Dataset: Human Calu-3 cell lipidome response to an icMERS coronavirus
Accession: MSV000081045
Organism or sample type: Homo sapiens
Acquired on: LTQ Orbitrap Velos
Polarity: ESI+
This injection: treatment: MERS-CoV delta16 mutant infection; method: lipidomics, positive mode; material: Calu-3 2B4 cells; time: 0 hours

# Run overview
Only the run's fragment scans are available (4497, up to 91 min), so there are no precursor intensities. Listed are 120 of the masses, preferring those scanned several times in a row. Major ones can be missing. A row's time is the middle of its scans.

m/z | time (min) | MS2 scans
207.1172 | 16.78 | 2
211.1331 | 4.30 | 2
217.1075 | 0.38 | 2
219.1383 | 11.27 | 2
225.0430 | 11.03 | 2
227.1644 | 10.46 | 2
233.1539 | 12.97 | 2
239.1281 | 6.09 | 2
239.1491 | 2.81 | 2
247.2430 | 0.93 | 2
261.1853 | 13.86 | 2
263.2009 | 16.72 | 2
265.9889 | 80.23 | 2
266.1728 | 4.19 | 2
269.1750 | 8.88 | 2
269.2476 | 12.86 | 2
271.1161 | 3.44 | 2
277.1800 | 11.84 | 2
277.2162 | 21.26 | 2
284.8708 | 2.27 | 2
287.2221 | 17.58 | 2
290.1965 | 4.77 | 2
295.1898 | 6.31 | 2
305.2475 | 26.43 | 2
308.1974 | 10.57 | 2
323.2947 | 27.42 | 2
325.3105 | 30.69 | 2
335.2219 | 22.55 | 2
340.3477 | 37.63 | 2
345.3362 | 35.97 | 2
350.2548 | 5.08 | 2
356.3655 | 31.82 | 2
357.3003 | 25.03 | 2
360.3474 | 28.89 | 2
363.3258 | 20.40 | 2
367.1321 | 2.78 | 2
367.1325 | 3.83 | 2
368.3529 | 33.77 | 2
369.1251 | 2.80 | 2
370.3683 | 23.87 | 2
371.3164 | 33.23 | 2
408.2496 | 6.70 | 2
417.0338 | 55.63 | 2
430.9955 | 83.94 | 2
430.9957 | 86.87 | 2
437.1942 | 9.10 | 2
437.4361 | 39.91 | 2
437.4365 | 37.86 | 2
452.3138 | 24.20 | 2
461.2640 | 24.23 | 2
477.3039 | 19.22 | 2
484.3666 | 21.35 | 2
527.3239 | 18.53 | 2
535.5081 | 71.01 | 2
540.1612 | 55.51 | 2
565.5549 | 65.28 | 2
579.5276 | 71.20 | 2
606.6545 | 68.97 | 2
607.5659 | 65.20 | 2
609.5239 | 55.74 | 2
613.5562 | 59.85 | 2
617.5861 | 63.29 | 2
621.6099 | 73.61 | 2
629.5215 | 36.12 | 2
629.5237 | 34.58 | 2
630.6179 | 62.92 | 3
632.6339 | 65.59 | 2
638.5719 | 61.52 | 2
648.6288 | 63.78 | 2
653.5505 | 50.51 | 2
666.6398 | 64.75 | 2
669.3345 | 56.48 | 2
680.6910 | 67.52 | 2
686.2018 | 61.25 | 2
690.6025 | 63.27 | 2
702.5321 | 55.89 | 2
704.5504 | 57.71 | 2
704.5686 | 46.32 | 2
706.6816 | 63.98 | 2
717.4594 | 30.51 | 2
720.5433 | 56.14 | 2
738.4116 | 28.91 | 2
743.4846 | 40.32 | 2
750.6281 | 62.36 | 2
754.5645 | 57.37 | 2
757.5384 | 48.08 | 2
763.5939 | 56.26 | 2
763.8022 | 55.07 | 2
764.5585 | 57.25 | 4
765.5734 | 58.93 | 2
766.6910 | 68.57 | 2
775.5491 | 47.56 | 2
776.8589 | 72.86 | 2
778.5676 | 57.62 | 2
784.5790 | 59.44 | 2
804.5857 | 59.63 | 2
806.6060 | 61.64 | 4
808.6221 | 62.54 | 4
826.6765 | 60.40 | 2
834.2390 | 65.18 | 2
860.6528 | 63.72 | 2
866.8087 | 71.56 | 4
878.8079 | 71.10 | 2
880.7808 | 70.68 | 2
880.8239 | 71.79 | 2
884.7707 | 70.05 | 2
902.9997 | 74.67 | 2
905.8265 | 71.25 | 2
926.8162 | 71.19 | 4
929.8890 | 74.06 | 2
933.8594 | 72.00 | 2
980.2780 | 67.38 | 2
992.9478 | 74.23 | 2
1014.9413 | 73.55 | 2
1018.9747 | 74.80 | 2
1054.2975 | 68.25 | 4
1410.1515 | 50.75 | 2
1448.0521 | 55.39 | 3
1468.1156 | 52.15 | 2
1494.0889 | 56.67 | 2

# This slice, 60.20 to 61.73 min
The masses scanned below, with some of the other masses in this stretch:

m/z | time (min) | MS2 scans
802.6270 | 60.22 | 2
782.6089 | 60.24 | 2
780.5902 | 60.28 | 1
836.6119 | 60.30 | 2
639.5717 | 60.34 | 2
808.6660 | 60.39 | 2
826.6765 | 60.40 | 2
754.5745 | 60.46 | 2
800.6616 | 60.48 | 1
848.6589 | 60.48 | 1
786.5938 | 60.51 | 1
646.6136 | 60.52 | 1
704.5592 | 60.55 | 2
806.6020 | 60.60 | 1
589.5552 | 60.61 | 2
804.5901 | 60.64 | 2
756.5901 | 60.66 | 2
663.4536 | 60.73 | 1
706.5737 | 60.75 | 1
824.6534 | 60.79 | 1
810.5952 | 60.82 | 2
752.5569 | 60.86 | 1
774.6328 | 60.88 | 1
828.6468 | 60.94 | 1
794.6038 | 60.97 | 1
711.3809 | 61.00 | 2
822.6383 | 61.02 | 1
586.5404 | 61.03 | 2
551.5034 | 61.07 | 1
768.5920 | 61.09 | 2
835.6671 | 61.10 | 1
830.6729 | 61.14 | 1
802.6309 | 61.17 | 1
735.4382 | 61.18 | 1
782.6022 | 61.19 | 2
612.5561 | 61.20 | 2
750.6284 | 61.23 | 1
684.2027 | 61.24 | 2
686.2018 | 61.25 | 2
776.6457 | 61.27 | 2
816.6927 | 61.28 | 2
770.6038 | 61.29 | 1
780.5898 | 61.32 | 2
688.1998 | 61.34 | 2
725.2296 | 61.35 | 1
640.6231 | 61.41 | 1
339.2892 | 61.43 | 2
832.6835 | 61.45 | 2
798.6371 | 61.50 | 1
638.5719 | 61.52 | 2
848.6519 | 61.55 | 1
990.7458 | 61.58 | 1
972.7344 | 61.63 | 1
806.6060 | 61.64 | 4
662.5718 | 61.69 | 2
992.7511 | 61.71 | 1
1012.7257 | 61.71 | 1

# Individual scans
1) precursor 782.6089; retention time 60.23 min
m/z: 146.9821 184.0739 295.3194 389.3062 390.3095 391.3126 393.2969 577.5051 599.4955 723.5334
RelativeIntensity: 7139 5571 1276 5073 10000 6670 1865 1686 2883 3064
Best ion formula, uncertain: C45H85NO7P+. This scan alone may not settle the call. (p = 0.70).
Peaks:
- 723.5334 = C42H76O7P+ (C3H9N lost)
- 389.3062 = C25H41O3+
- 184.0739 = C5H15NO4P+

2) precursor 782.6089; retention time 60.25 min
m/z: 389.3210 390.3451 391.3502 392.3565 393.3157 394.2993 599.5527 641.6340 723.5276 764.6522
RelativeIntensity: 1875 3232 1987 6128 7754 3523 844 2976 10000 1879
Best ion formula, uncertain: C45H85NO7P+. This scan alone may not settle the call. (p = 0.70).
Peaks:
- 599.5527 = C37H76O3P+
- 393.3157 = C28H41O+
- 389.3210 = C29H41+

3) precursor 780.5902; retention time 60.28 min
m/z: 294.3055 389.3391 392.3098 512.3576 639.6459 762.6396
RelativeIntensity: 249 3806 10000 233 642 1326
Probably PE 40:3, C45H84NO8P, as [M+H-H2O]+. This scan alone may not settle the call. (p = 0.74)

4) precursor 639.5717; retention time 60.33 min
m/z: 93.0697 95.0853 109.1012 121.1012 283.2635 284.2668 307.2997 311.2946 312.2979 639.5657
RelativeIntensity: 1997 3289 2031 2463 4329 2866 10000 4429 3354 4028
Best ion formula, uncertain: C43H75O3+.
Peaks:
- 639.5657 = C43H75O3+ (precursor)
- 311.2946 = C20H39O2+
- 307.2997 = C21H39O+
- 283.2635 = C18H35O2+
- 121.1012 = C9H13+
- 109.1012 = C8H13+
- 95.0853 = C7H11+
- 93.0697 = C7H9+

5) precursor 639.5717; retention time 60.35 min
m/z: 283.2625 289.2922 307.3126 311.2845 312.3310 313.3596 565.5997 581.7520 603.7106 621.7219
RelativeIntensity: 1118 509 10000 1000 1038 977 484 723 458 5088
Best ion formula, uncertain: C43H75O3+. This scan alone may not settle the call. Some main peaks are unassigned, so the spectrum may be mixed.

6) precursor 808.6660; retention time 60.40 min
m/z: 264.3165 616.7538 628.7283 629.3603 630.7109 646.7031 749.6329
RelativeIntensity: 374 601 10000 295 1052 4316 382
Ion formula C48H90NO8+; adduct and structure open. This scan alone may not settle the call. Some main peaks are unassigned, so the spectrum may be mixed.

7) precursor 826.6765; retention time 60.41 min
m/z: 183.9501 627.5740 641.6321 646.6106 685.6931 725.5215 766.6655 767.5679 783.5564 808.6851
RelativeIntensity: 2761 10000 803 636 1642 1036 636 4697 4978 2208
Best ion formula, uncertain: C48H92NO9+. This scan alone may not settle the call.

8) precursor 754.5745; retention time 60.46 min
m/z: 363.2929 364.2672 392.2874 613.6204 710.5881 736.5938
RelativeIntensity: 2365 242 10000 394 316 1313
Best ion formula, uncertain: C43H81NO7P+.

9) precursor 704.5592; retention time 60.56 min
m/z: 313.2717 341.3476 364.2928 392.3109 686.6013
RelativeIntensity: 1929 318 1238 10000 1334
Ion formula C39H79NO7P+; adduct and structure open. This scan alone may not settle the call.

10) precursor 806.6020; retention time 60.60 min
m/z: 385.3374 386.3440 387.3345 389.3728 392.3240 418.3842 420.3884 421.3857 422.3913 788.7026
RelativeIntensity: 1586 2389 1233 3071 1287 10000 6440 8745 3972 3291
Best ion formula, uncertain: C47H85NO7P+. This scan alone may not settle the call.

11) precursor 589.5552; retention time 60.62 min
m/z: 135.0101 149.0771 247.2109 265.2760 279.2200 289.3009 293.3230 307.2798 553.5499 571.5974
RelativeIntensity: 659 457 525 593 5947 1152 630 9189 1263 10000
Ion formula C39H73O3+; adduct and structure open. This scan alone may not settle the call. Some main peaks are unassigned, so the spectrum may be mixed.

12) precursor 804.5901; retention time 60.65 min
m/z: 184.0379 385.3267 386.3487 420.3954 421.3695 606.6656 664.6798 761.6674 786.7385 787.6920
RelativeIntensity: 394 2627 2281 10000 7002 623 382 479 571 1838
Ion formula C47H83NO7P+; adduct and structure open. This scan alone may not settle the call. (p = 0.96).
Peaks:
- 421.3695 = C27H49O3+

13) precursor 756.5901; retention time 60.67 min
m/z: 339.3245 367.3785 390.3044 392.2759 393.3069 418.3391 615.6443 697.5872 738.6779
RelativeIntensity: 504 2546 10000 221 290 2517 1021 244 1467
Best ion formula, uncertain: C43H83NO7P+. This scan alone may not settle the call. (p = 0.72)

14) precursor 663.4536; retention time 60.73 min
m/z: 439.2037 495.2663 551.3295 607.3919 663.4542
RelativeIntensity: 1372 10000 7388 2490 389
[M+H]+ of C42H63O4P; probably Tris(2,4-di-tert-butylphenyl)phosphate, CC(C)(C)c1ccc(OP(=O)(Oc2ccc(C(C)(C)C)cc2C(C)(C)C)Oc2ccc(C(C)(C)C)cc2C(C)(C)C)c(C(C)(C)C)c1 or a near isomer. (p = 0.75). Likely class: Organic phosphoric acids and derivatives.
Candidates for C42H63O4P [M+H]+, with the chance of each:
- 40% Tris(2,4-di-tert-butylphenyl)phosphate, CC(C)(C)c1ccc(OP(=O)(Oc2ccc(C(C)(C)C)cc2C(C)(C)C)Oc2ccc(C(C)(C)C)cc2C(C)(C)C)c(C(C)(C)C)c1
- 4% tris(3,5-ditert-butylphenyl) phosphate, CC(C)(C)c1cc(OP(=O)(Oc2cc(C(C)(C)C)cc(C(C)(C)C)c2)Oc2cc(C(C)(C)C)cc(C(C)(C)C)c2)cc(C(C)(C)C)c1
- 56% none of these
Peaks:
- 663.4542 = C42H64O4P+ (precursor)
- 607.3919 = C38H56O4P+ (C4H8 lost)
- 551.3295 = C34H48O4P+
- 495.2663 = C30H40O4P+
- 439.2037 = C26H32O4P+

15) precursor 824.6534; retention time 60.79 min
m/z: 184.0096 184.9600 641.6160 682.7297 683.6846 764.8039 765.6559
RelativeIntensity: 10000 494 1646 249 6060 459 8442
Best ion formula, uncertain: C48H91NO7P+. This scan alone may not settle the call.

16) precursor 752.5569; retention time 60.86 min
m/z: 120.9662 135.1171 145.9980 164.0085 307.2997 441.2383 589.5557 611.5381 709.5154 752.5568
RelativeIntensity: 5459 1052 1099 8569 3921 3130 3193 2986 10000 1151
Best ion formula, uncertain: C41H80NNaO7P+. Another ion of the same compound would help confirm this. (p = 0.52).
Peaks:
- 752.5568 = C41H80NNaO7P+ (precursor)
- 709.5154 = C39H75NaO7P+ (C2H5N lost)
- 611.5381 = C39H72NaO3+
- 441.2383 = C21H39NaO6P+
- 307.2997 = C21H39O+
- 164.0085 = C2H8NNaO4P+
- 145.9980 = C2H6NNaO3P+
- 135.1171 = C10H15+

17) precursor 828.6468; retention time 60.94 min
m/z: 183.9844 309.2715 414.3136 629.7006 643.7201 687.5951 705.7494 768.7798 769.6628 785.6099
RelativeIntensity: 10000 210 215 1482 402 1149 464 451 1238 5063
Best ion formula, uncertain: C47H91NO8P+. This scan alone may not settle the call. Some main peaks are unassigned, so the spectrum may be mixed.

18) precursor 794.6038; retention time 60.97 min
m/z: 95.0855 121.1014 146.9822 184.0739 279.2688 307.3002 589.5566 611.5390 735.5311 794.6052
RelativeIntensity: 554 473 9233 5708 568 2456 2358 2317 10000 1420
A weak lead: PC O-36:2, C44H86NO7P, [M+Na]+. (p = 0.66).
Peaks:
- 794.6052 = C44H86NNaO7P+ (precursor)
- 735.5311 = C41H77NaO7P+ (C3H9N lost)
- 589.5566 = C39H73O3+
- 307.3002 = C21H39O+
- 279.2688 = C19H35O+
- 146.9822 = C2H5NaO4P+
- 121.1014 = C9H13+
- 95.0855 = C7H11+

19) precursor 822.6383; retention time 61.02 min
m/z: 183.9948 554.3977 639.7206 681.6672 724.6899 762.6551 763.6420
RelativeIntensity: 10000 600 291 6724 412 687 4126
Best ion formula, uncertain: C48H89NO7P+. This scan alone may not settle the call.

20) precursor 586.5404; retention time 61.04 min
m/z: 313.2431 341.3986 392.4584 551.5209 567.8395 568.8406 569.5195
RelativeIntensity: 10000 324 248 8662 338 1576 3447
Best ion formula, uncertain: C35H72NO5+.

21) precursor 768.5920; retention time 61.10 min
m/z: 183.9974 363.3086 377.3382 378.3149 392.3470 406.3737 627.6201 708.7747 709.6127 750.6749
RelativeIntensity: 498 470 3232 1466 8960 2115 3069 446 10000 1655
Best ion formula, uncertain: C44H83NO7P+. This scan alone may not settle the call.

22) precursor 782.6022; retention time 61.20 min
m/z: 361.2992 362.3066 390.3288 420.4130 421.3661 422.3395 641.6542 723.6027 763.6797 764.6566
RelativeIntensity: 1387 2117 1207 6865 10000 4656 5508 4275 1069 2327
Best ion formula, uncertain: C45H85NO7P+. This scan alone may not settle the call.

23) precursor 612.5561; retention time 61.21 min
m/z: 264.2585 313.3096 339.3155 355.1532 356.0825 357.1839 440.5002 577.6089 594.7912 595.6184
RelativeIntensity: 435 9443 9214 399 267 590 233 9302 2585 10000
Best ion formula, uncertain: C37H74NO5+. Some main peaks are unassigned, so the spectrum may be mixed.

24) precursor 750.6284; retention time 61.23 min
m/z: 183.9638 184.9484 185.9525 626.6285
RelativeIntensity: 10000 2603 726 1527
Best ion formula, uncertain: C42H87NO7P+. The selected precursor is its M+2 isotope peak.

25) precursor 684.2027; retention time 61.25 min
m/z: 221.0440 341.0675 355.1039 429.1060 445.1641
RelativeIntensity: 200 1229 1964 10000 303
Reads as siloxane background ion. This scan alone may not settle the call. (p = 0.93)

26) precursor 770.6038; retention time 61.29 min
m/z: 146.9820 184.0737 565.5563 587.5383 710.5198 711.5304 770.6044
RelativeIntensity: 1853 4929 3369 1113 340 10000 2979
Best ion formula, uncertain: C42H86NNaO7P+. (p = 0.81).
Peaks:
- 770.6044 = C42H86NNaO7P+ (precursor)
- 711.5304 = C39H77NaO7P+ (C3H9N lost)
- 565.5563 = C37H73O3+
- 146.9820 = C2H5NaO4P+

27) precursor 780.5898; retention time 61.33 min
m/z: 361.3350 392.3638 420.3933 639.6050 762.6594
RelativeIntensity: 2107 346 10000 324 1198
Best ion formula, uncertain: C45H83NO7P+.

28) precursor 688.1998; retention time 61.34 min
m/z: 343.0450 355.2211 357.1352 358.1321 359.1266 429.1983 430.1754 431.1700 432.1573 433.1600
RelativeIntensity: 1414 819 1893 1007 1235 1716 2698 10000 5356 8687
Tentative formulas, best first: C34H35NNaO13+ 0.12.

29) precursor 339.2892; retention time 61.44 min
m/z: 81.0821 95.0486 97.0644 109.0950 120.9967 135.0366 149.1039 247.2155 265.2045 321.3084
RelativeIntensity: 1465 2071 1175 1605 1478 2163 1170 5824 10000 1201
Ion formula C21H39O3+; adduct and structure open. This scan alone may not settle the call. Some main peaks are unassigned, so the spectrum may be mixed.

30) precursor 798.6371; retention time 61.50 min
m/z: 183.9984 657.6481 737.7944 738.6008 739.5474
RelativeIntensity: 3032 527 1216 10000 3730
Best ion formula, uncertain: C46H89NO7P+. This scan alone may not settle the call. Some main peaks are unassigned, so the spectrum may be mixed.

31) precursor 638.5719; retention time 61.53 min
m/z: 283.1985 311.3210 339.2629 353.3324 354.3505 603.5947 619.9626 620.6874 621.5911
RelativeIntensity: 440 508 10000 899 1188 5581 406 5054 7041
Reads as inorganic or metal-containing ion. (p = 0.80)

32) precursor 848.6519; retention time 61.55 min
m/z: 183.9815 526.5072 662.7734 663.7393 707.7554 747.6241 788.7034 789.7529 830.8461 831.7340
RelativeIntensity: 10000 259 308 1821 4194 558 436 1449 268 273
Best ion formula, uncertain: C48H92NNaO7P+. Another ion of the same compound would help confirm this. Some main peaks are unassigned, so the spectrum may be mixed.

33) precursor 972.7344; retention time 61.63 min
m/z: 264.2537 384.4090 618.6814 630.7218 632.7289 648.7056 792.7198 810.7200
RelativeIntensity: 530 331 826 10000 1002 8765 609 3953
Ion formula C54H102NO13+; adduct and structure open. This scan alone may not settle the call.

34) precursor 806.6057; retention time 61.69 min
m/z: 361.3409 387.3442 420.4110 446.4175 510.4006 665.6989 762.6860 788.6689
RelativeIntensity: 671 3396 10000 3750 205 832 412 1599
Ion formula C47H85NO7P+; adduct and structure open. This scan alone may not settle the call. Some main peaks are unassigned, so the spectrum may be mixed.

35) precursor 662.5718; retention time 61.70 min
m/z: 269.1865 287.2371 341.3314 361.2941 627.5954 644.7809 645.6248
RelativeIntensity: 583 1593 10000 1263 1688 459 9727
Ion formula C41H76NO5+; adduct and structure open. This scan alone may not settle the call.

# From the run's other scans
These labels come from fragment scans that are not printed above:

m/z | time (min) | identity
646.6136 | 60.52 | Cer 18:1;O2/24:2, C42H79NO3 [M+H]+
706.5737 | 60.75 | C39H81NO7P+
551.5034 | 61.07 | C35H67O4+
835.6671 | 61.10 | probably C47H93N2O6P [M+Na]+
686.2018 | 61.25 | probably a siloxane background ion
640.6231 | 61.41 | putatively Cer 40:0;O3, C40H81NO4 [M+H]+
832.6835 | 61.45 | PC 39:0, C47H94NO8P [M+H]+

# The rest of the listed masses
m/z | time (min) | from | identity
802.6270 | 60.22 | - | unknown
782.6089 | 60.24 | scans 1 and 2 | tentatively C45H85NO7P+
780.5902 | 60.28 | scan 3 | likely PE 40:3, C45H84NO8P [M+H-H2O]+
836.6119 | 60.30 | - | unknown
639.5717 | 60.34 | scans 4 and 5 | tentatively C43H75O3+
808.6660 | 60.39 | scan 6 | probably C48H90NO8+ (the spectrum may be mixed)
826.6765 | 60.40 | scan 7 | tentatively C48H92NO9+
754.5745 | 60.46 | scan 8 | tentatively C43H81NO7P+
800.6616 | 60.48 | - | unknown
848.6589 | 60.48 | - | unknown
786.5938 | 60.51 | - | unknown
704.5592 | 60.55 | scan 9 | probably C39H79NO7P+
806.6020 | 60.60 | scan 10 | tentatively C47H85NO7P+
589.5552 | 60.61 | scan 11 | probably C39H73O3+ (the spectrum may be mixed)
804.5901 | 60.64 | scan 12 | probably C47H83NO7P+
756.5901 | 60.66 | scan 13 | tentatively C43H83NO7P+
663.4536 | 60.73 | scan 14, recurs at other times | likely Tris(2,4-di-tert-butylphenyl)phosphate or an isomer, C42H63O4P [M+H]+, usually a lab contaminant (perhaps background, or a peak's tail)
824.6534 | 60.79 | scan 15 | tentatively C48H91NO7P+
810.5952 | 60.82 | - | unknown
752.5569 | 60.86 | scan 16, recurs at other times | tentatively C41H80NNaO7P+ (perhaps background, or a peak's tail)
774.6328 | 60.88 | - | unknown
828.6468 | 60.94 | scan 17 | tentatively C47H91NO8P+ (the spectrum may be mixed)
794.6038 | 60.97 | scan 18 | tentatively PC O-36:2, C44H86NO7P [M+Na]+
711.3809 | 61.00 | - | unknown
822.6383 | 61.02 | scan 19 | tentatively C48H89NO7P+
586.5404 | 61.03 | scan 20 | tentatively C35H72NO5+
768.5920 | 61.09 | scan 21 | tentatively C44H83NO7P+
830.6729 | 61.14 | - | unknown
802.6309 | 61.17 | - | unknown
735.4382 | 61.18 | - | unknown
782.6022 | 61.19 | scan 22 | tentatively C45H85NO7P+
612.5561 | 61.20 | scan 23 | tentatively C37H74NO5+ (the spectrum may be mixed)
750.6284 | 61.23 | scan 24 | perhaps an isotope peak of C42H87NO7P+
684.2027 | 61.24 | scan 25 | probably a siloxane background ion
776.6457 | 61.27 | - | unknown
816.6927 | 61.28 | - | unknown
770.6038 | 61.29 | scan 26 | tentatively C42H86NNaO7P+
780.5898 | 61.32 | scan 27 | tentatively C45H83NO7P+
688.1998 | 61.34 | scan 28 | unknown
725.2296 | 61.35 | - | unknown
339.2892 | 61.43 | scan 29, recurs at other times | probably C21H39O3+ (the spectrum may be mixed) (perhaps background, or a peak's tail)
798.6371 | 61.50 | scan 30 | tentatively C46H89NO7P+ (the spectrum may be mixed)
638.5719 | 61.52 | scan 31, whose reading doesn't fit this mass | unknown
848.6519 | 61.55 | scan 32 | tentatively C48H92NNaO7P+ (the spectrum may be mixed)
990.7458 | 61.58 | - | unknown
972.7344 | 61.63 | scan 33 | probably C54H102NO13+
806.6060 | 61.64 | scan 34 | probably C47H85NO7P+ (the spectrum may be mixed)
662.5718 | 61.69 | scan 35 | probably C41H76NO5+
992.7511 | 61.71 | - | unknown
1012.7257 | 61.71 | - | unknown